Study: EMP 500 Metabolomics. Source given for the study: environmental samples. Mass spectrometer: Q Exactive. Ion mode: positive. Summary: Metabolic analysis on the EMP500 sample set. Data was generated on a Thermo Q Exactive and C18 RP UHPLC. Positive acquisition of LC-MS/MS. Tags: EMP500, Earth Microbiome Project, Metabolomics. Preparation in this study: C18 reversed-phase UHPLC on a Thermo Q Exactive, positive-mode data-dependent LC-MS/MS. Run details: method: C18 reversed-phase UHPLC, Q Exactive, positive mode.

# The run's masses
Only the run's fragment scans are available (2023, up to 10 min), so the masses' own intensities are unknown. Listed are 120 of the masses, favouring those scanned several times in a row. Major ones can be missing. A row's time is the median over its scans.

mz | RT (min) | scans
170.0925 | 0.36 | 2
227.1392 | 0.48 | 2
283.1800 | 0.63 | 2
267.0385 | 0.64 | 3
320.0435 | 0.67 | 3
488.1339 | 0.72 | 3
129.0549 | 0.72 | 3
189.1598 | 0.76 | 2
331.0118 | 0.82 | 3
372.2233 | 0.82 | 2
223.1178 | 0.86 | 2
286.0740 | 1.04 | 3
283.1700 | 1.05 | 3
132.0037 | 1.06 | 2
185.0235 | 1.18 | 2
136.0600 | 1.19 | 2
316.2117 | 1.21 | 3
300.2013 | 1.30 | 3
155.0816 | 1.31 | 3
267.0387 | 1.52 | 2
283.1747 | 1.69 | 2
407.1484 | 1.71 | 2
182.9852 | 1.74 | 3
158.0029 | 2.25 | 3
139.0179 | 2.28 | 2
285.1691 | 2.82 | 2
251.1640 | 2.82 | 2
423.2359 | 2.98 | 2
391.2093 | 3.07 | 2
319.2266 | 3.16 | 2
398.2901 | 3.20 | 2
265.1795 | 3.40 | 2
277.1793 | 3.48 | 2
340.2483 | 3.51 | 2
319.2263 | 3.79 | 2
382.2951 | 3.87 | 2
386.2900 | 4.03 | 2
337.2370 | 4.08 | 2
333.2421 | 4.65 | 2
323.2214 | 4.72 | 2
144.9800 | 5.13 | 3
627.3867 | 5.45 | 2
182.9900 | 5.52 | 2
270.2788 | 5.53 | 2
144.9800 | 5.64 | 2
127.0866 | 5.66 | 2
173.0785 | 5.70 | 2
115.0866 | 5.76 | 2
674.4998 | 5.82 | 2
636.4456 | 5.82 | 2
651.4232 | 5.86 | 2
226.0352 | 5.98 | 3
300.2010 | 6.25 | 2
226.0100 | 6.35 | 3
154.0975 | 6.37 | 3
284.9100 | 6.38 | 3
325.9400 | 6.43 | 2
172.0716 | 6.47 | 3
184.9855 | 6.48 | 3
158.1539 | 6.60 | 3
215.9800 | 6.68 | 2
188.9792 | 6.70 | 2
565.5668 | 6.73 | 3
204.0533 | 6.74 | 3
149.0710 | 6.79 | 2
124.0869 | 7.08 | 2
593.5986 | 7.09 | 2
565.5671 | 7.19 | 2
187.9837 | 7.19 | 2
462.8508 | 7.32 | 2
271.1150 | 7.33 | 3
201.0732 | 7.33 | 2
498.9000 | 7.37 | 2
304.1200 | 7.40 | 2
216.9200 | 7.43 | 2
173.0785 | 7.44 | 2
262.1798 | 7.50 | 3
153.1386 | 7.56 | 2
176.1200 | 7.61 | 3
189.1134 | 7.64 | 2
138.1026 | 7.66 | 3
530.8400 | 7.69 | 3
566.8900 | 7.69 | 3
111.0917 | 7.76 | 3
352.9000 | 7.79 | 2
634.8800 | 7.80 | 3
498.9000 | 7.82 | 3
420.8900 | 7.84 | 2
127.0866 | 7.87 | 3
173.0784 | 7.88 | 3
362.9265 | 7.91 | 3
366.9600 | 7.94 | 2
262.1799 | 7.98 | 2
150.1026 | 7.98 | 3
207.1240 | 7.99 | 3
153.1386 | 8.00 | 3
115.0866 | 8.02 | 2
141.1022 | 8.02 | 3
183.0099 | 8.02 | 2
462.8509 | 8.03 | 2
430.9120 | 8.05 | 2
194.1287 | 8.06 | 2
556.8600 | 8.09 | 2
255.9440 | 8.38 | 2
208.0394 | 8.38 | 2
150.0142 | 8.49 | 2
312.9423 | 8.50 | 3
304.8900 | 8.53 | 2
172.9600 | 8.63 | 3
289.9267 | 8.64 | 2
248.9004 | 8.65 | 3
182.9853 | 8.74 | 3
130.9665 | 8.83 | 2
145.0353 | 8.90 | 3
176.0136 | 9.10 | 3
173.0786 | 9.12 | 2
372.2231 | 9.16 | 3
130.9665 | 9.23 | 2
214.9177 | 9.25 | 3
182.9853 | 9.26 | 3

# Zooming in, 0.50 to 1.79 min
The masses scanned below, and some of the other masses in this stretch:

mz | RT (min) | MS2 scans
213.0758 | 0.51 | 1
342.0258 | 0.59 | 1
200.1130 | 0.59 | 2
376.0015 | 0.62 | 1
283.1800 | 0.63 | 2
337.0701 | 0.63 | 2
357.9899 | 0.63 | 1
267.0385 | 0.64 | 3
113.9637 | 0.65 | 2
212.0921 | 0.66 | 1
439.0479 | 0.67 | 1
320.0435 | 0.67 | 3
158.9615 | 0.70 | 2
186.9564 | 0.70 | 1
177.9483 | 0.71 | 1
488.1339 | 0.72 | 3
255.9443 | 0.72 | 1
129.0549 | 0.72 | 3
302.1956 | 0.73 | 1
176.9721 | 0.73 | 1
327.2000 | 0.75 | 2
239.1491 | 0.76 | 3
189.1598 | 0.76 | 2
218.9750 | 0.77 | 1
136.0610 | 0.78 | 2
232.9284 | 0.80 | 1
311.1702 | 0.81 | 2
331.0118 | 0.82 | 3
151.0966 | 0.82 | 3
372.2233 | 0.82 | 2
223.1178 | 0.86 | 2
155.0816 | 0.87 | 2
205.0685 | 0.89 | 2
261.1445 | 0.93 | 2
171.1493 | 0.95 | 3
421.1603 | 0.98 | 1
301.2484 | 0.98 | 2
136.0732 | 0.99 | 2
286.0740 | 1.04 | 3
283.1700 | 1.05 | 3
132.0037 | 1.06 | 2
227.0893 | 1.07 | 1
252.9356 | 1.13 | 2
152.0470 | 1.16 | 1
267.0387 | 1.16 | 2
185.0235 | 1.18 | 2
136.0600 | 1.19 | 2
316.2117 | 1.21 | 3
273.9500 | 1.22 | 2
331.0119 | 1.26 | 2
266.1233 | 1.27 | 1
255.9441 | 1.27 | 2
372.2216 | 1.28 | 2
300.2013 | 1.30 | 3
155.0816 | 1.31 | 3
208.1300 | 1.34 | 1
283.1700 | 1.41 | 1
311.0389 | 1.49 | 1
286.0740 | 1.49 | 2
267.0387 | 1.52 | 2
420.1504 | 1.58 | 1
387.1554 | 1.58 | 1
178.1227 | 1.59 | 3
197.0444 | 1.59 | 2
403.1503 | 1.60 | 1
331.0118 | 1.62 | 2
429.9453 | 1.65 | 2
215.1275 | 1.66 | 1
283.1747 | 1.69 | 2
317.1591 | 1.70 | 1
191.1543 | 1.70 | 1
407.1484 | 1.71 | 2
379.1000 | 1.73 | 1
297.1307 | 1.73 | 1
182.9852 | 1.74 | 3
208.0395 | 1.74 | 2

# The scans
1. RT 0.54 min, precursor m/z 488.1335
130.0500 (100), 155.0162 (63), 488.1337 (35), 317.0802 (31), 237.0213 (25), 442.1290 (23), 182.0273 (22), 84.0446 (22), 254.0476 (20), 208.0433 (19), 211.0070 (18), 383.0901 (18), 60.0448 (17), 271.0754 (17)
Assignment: Precursor loses CH2O2 to 442.1290. By mass alone: 130.0500 C5H8NO3+, 84.0446 C4H6NO+, 60.0448 C2H6NO+. Candidate ion formulas, none certain: C19H26N3O10S+, score 0.27.

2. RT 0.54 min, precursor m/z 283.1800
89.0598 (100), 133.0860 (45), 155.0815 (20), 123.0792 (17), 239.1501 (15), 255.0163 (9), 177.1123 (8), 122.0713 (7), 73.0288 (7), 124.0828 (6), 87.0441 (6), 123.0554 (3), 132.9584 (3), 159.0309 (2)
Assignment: By mass alone: 89.0598 C4H9O2+, 73.0288 C3H5O2+.

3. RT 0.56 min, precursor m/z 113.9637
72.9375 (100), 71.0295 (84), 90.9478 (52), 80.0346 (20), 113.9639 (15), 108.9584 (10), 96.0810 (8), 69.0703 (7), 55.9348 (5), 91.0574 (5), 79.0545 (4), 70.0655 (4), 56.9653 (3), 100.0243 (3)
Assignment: Likely iron adduct ion: FeC2H4NO+.

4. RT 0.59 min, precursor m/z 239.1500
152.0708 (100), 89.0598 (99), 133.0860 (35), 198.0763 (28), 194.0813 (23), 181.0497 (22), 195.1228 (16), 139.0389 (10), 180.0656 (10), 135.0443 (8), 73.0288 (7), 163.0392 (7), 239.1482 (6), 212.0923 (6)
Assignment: Ion formula C10H23O6+; adduct and structure open. Much of the strong signal is not assigned to this ion.

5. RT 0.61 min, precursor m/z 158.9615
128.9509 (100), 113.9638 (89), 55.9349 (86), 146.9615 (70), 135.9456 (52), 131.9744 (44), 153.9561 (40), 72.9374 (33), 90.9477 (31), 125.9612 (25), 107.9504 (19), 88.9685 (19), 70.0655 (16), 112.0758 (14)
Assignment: Reads as salt cluster ion.

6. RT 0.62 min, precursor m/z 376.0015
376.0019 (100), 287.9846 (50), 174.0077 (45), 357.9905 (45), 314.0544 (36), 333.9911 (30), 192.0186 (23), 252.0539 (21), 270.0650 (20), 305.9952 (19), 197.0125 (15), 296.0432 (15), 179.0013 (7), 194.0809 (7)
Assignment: Precursor loses H2O to 357.9905, C2H2O to 333.9911, SO3 to 296.0432. Candidate ion formulas, none certain: C11H16KNO7PS+, score 0.13.

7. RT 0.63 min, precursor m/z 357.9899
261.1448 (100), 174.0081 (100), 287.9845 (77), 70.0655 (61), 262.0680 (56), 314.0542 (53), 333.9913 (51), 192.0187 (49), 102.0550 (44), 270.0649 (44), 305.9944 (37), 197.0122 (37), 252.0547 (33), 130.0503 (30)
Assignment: Reads as metal adduct ion.

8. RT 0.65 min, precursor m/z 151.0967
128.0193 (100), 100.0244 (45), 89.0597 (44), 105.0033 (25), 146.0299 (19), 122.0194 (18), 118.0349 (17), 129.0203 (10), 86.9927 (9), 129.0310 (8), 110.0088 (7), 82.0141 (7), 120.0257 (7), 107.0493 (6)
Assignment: Ion formula C6H15O4+; adduct and structure open. This scan alone may not settle the call. Much of the strong signal is not assigned to this ion.

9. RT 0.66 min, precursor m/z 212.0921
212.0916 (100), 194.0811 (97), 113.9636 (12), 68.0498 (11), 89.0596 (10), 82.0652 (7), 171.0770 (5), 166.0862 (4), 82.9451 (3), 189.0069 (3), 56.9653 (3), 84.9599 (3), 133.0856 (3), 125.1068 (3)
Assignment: Likely formula C10H13NO4 ([M+H]+, ion C10H14NO4+).
Peaks: 68.0498 = C4H6N+; 82.0652 = C5H8N+; 89.0596 = C4H9O2+; 166.0862 = C9H12NO2+ (loss of CH2O2); 194.0811 = C10H12NO3+ (loss of H2O); 212.0916 = precursor

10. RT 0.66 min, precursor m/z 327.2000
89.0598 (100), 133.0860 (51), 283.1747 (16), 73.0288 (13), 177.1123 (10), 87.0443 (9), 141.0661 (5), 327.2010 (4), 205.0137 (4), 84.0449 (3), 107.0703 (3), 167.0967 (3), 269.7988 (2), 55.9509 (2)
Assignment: Likely heptaethylene glycol, OCCOCCOCCOCCOCCOCCOCCO (C14H30O8, [M+H]+).
Structure candidates for C14H30O8 [M+H]+, most likely first: heptaethylene glycol, OCCOCCOCCOCCOCCOCCOCCO 74%; none of these 26%
Peaks: 73.0288 = C3H5O2+; 87.0443 = C4H7O2+; 89.0598 = C4H9O2+; 133.0860 = C6H13O3+; 177.1123 = C8H17O4+; 283.1747 = C12H27O7+ (loss of C2H4O); 327.2010 = precursor

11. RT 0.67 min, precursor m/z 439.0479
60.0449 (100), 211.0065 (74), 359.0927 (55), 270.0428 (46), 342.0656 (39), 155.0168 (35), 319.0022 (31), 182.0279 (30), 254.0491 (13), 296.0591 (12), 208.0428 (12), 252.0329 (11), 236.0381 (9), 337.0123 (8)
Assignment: Precursor loses SO3 to 359.0927. By mass alone: 60.0449 C2H6NO+. Candidate ion formulas, none certain: C14H19N2O10S2+, score 0.34.

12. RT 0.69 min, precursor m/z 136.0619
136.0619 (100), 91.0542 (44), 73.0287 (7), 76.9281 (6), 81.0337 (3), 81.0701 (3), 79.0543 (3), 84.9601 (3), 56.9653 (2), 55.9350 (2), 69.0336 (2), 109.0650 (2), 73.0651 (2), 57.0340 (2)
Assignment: Best ion formula, uncertain: C5H6N5+. This scan alone may not settle the call.

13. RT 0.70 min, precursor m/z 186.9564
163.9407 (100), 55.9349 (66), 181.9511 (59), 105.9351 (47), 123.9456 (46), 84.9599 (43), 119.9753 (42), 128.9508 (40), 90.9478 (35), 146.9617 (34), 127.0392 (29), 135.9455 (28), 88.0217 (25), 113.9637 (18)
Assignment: Reads as inorganic or metal-containing ion.

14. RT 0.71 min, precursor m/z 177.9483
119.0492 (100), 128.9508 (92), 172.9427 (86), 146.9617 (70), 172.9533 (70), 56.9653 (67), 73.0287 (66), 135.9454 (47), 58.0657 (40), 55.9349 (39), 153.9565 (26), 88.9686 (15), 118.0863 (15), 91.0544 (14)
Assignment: Reads as inorganic or metal-containing ion.

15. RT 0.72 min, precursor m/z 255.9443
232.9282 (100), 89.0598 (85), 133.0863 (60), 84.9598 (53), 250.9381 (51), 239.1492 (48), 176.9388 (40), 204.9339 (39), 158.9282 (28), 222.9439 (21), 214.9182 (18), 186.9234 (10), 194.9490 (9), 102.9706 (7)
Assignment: Reads as inorganic or metal-containing ion.

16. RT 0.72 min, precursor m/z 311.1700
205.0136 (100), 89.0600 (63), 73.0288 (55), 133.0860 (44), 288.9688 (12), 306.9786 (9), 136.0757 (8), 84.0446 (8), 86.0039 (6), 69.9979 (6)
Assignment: Likely formula C13H26O8 ([M+H]+, ion C13H27O8+). This scan alone may not settle the call.
Structure candidates for C13H26O8 [M+H]+, most likely first: O=COCCOCCOCCOCCOCCOCCO 43%; O=C(O)CCOCCOCCOCCOCCOCCO 4%; none of these 53%
Peaks: 73.0288 = C3H5O2+; 89.0600 = C4H9O2+; 133.0860 = C6H13O3+

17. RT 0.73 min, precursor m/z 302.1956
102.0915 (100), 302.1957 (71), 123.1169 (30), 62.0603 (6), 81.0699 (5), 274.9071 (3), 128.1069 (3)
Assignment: Likely CC1(C)CC(OC(=O)CCC(=O)O)CC(C)(C)N1CCO (C15H27NO5, [M+H]+).
Structure candidates for C15H27NO5 [M+H]+, most likely first: CC1(C)CC(OC(=O)CCC(=O)O)CC(C)(C)N1CCO 70%; none of these 30%
Peaks: 62.0603 = C2H8NO+; 81.0699 = C6H9+; 102.0915 = C5H12NO+; 123.1169 = C9H15+; 302.1957 = precursor

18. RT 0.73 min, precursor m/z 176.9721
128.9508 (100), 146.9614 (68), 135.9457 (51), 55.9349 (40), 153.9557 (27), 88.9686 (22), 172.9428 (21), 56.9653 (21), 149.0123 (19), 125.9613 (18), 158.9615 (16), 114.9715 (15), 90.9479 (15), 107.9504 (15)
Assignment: Reads as inorganic or metal-containing ion.

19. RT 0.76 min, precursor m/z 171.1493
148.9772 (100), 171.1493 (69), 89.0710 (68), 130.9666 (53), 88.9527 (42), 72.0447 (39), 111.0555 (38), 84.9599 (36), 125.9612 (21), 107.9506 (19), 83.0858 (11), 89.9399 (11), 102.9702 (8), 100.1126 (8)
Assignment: Best ion formula, uncertain: C9H19N2O+. Much of the strong signal is not assigned to this ion.

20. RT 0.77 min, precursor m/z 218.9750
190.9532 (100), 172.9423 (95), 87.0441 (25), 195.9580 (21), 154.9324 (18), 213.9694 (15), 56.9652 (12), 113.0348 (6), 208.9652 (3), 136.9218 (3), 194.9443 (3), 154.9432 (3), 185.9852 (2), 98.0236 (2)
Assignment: Reads as inorganic or metal-containing ion.

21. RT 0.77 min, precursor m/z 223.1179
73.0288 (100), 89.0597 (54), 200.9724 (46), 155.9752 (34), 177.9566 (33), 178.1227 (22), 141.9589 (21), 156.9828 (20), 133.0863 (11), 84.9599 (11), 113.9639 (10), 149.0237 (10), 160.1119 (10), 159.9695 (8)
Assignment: Likely 2-[2-[2-(2-hydroxyethoxy)ethoxy]ethoxy]ethyl formate, O=COCCOCCOCCOCCO (C9H18O6, [M+H]+). Much of the strong signal is not assigned to this ion.

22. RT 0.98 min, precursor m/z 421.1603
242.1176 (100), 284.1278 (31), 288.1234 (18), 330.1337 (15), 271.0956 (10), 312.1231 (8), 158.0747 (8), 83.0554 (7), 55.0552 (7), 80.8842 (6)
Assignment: By mass alone: 55.0552 C4H7+. Candidate ion formulas, none certain: C20H25N2O8+, score 0.29.

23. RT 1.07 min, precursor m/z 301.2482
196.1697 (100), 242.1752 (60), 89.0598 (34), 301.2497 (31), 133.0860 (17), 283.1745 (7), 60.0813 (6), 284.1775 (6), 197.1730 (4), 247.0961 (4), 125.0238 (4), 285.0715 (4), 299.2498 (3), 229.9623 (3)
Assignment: Best ion formula, uncertain: C16H33N2O3+.
Peaks: 60.0813 = C3H10N+; 196.1697 = C12H22NO+; 242.1752 = C13H24NO3+ (loss of C3H9N); 301.2497 = precursor

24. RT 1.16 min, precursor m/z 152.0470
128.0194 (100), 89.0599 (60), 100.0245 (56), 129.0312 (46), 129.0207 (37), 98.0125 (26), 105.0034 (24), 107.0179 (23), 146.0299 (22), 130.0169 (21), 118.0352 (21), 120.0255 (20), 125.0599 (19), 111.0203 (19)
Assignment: By mass alone: 89.0599 C4H9O2+.

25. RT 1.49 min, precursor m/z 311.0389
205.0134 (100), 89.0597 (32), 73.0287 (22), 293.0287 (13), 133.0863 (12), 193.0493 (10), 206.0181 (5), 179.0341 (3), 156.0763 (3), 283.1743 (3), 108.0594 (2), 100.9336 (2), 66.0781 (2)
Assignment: Likely formula C13H10O9 ([M+H]+, ion C13H11O9+). This scan alone may not settle the call.
Peaks: 73.0287 = C3H5O2+; 193.0493 = C10H9O4+; 293.0287 = C13H9O8+ (loss of H2O)

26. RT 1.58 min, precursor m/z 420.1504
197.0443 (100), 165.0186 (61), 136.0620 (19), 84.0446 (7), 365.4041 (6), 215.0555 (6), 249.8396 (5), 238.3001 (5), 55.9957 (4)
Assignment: Likely formula C17H22O11 ([M+NH4]+, ion C17H26NO11+). This scan alone may not settle the call.
Peaks: 165.0186 = C8H5O4+; 197.0443 = C9H9O5+; 215.0555 = C9H11O6+

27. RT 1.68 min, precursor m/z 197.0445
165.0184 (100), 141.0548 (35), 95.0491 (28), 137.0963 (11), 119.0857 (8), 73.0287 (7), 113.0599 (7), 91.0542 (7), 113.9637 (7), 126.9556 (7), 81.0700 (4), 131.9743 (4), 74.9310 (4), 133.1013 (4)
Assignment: Likely formula C9H8O5 ([M+H]+, ion C9H9O5+).
Structure candidates for C9H8O5 [M+H]+, most likely first: methyl 7-hydroxy-1,3-benzodioxole-5-carboxylate, COC(=O)c1cc(O)c2c(c1)OCO2 15%; methyl 2-methoxy-3,6-dioxocyclohexa-1,4-diene-1-carboxylate, COC(=O)C1=C(OC)C(=O)C=CC1=O 5%; none of these 80%
Peaks: 73.0287 = C3H5O2+; 81.0700 = C6H9+; 91.0542 = C7H7+; 95.0491 = C6H7O+; 113.0599 = C6H9O2+ (loss of C3O3); 141.0548 = C7H9O3+ (loss of C2O2); 165.0184 = C8H5O4+ (loss of CH4O)

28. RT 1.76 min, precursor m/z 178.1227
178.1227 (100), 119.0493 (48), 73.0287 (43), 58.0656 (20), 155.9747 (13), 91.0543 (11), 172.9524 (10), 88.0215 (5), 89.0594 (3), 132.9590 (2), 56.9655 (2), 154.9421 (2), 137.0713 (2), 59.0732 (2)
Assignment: Ion formula C11H16NO+; adduct and structure open.
Structure candidates for C11H16NO [M]+, most likely first: trimethyl(phenacyl)azanium, C[N+](C)(C)CC(=O)c1ccccc1 40%; (2-formylphenyl)methyl-trimethylazanium, C[N+](C)(C)Cc1ccccc1C=O 14%; (3-formylphenyl)methyl-trimethylazanium, C[N+](C)(C)Cc1cccc(C=O)c1 10%; (4-formylphenyl)methyl-trimethylazanium, C[N+](C)(C)Cc1ccc(C=O)cc1 3%; none of these 33%
Peaks: 58.0656 = C3H8N+; 91.0543 = C7H7+ (loss of C4H9NO); 119.0493 = C8H7O+ (loss of C3H9N); 178.1227 = precursor

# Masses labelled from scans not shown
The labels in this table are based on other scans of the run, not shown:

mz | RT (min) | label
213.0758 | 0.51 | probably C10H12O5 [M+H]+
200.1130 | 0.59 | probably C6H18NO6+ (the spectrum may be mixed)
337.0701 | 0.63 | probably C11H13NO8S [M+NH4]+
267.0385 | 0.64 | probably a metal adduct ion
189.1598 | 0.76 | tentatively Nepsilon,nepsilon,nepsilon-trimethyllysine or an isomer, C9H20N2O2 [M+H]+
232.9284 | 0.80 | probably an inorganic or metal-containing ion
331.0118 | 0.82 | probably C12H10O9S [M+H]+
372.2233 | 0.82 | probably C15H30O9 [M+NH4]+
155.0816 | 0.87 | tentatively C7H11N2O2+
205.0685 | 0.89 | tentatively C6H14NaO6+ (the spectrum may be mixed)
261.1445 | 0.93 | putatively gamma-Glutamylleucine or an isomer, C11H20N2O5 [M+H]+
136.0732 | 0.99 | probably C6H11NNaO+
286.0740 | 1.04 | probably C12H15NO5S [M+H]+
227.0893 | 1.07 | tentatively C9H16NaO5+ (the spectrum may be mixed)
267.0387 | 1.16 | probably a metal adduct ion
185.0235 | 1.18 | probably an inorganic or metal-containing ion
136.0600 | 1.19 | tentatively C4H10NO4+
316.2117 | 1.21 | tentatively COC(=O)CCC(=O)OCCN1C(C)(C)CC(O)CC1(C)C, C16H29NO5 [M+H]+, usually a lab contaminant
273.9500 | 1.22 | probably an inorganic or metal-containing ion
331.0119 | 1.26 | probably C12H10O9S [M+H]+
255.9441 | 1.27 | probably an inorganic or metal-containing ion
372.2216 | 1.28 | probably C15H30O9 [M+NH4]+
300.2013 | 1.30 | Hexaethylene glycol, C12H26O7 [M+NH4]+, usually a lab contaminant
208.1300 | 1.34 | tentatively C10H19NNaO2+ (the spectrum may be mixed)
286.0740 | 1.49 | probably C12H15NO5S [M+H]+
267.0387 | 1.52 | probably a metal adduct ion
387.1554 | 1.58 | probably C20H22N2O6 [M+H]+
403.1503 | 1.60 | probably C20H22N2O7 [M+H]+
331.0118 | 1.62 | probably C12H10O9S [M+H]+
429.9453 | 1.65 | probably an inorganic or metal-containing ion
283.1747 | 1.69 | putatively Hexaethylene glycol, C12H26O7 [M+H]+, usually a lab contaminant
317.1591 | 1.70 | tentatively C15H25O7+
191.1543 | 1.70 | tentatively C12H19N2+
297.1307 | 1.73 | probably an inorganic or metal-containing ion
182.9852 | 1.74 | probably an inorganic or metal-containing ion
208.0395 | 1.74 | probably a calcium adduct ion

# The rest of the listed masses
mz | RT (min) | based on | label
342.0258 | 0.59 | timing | probably [M+Na]+ of the molecule that gives 337.0701 (C11H13NO8S)
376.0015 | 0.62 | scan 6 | unassigned
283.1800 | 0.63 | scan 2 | unassigned
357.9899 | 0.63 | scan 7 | probably a metal adduct ion
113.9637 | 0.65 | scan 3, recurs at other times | probably an iron adduct ion (perhaps background, or a peak's tail)
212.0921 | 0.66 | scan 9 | probably C10H13NO4 [M+H]+
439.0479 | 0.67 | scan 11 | unassigned
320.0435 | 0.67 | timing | probably [M+H]+ of the molecule that gives 337.0701 (C11H13NO8S)
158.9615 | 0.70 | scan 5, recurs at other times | probably a salt cluster ion (perhaps background, or a peak's tail)
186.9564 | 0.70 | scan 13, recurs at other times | probably an inorganic or metal-containing ion (perhaps background, or a peak's tail)
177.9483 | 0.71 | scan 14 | probably an inorganic or metal-containing ion
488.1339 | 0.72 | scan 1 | unassigned
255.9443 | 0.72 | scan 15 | probably an inorganic or metal-containing ion
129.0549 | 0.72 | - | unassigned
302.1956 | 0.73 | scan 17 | likely CC1(C)CC(OC(=O)CCC(=O)O)CC(C)(C)N1CCO, C15H27NO5 [M+H]+, usually a lab contaminant
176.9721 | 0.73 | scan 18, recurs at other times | probably an inorganic or metal-containing ion (perhaps background, or a peak's tail)
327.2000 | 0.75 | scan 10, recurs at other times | likely heptaethylene glycol, C14H30O8 [M+H]+, usually a lab contaminant (perhaps background, or a peak's tail)
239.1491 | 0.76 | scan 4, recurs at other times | probably C10H23O6+ (the spectrum may be mixed) (perhaps background, or a peak's tail)
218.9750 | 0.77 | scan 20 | probably an inorganic or metal-containing ion
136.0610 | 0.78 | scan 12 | tentatively C5H6N5+
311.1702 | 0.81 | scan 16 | probably C13H26O8 [M+H]+
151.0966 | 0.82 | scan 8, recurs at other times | probably C6H15O4+ (the spectrum may be mixed) (perhaps background, or a peak's tail)
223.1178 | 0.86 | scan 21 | likely 2-[2-[2-(2-hydroxyethoxy)ethoxy]ethoxy]ethyl formate, C9H18O6 [M+H]+ (the spectrum may be mixed), usually a lab contaminant
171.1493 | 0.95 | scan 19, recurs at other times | tentatively C9H19N2O+ (the spectrum may be mixed) (perhaps background, or a peak's tail)
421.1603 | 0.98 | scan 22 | unassigned
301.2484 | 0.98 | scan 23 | tentatively C16H33N2O3+
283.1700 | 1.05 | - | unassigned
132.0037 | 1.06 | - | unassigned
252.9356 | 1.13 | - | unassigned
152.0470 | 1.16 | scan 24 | unassigned
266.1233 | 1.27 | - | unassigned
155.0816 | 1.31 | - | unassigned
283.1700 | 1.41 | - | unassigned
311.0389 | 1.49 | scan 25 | probably C13H10O9 [M+H]+
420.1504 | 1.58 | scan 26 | probably C17H22O11 [M+NH4]+
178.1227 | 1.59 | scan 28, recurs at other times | C11H16NO+ (perhaps background, or a peak's tail)
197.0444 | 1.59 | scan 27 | probably C9H8O5 [M+H]+
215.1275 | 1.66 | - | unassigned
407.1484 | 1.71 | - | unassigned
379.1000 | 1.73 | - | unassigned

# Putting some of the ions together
- At 0.63 min, 3 masses probably come from one molecule, C11H13NO8S: 337.0701 [M+NH4]+, 320.0435 [M+H]+ and 342.0258 [M+Na]+.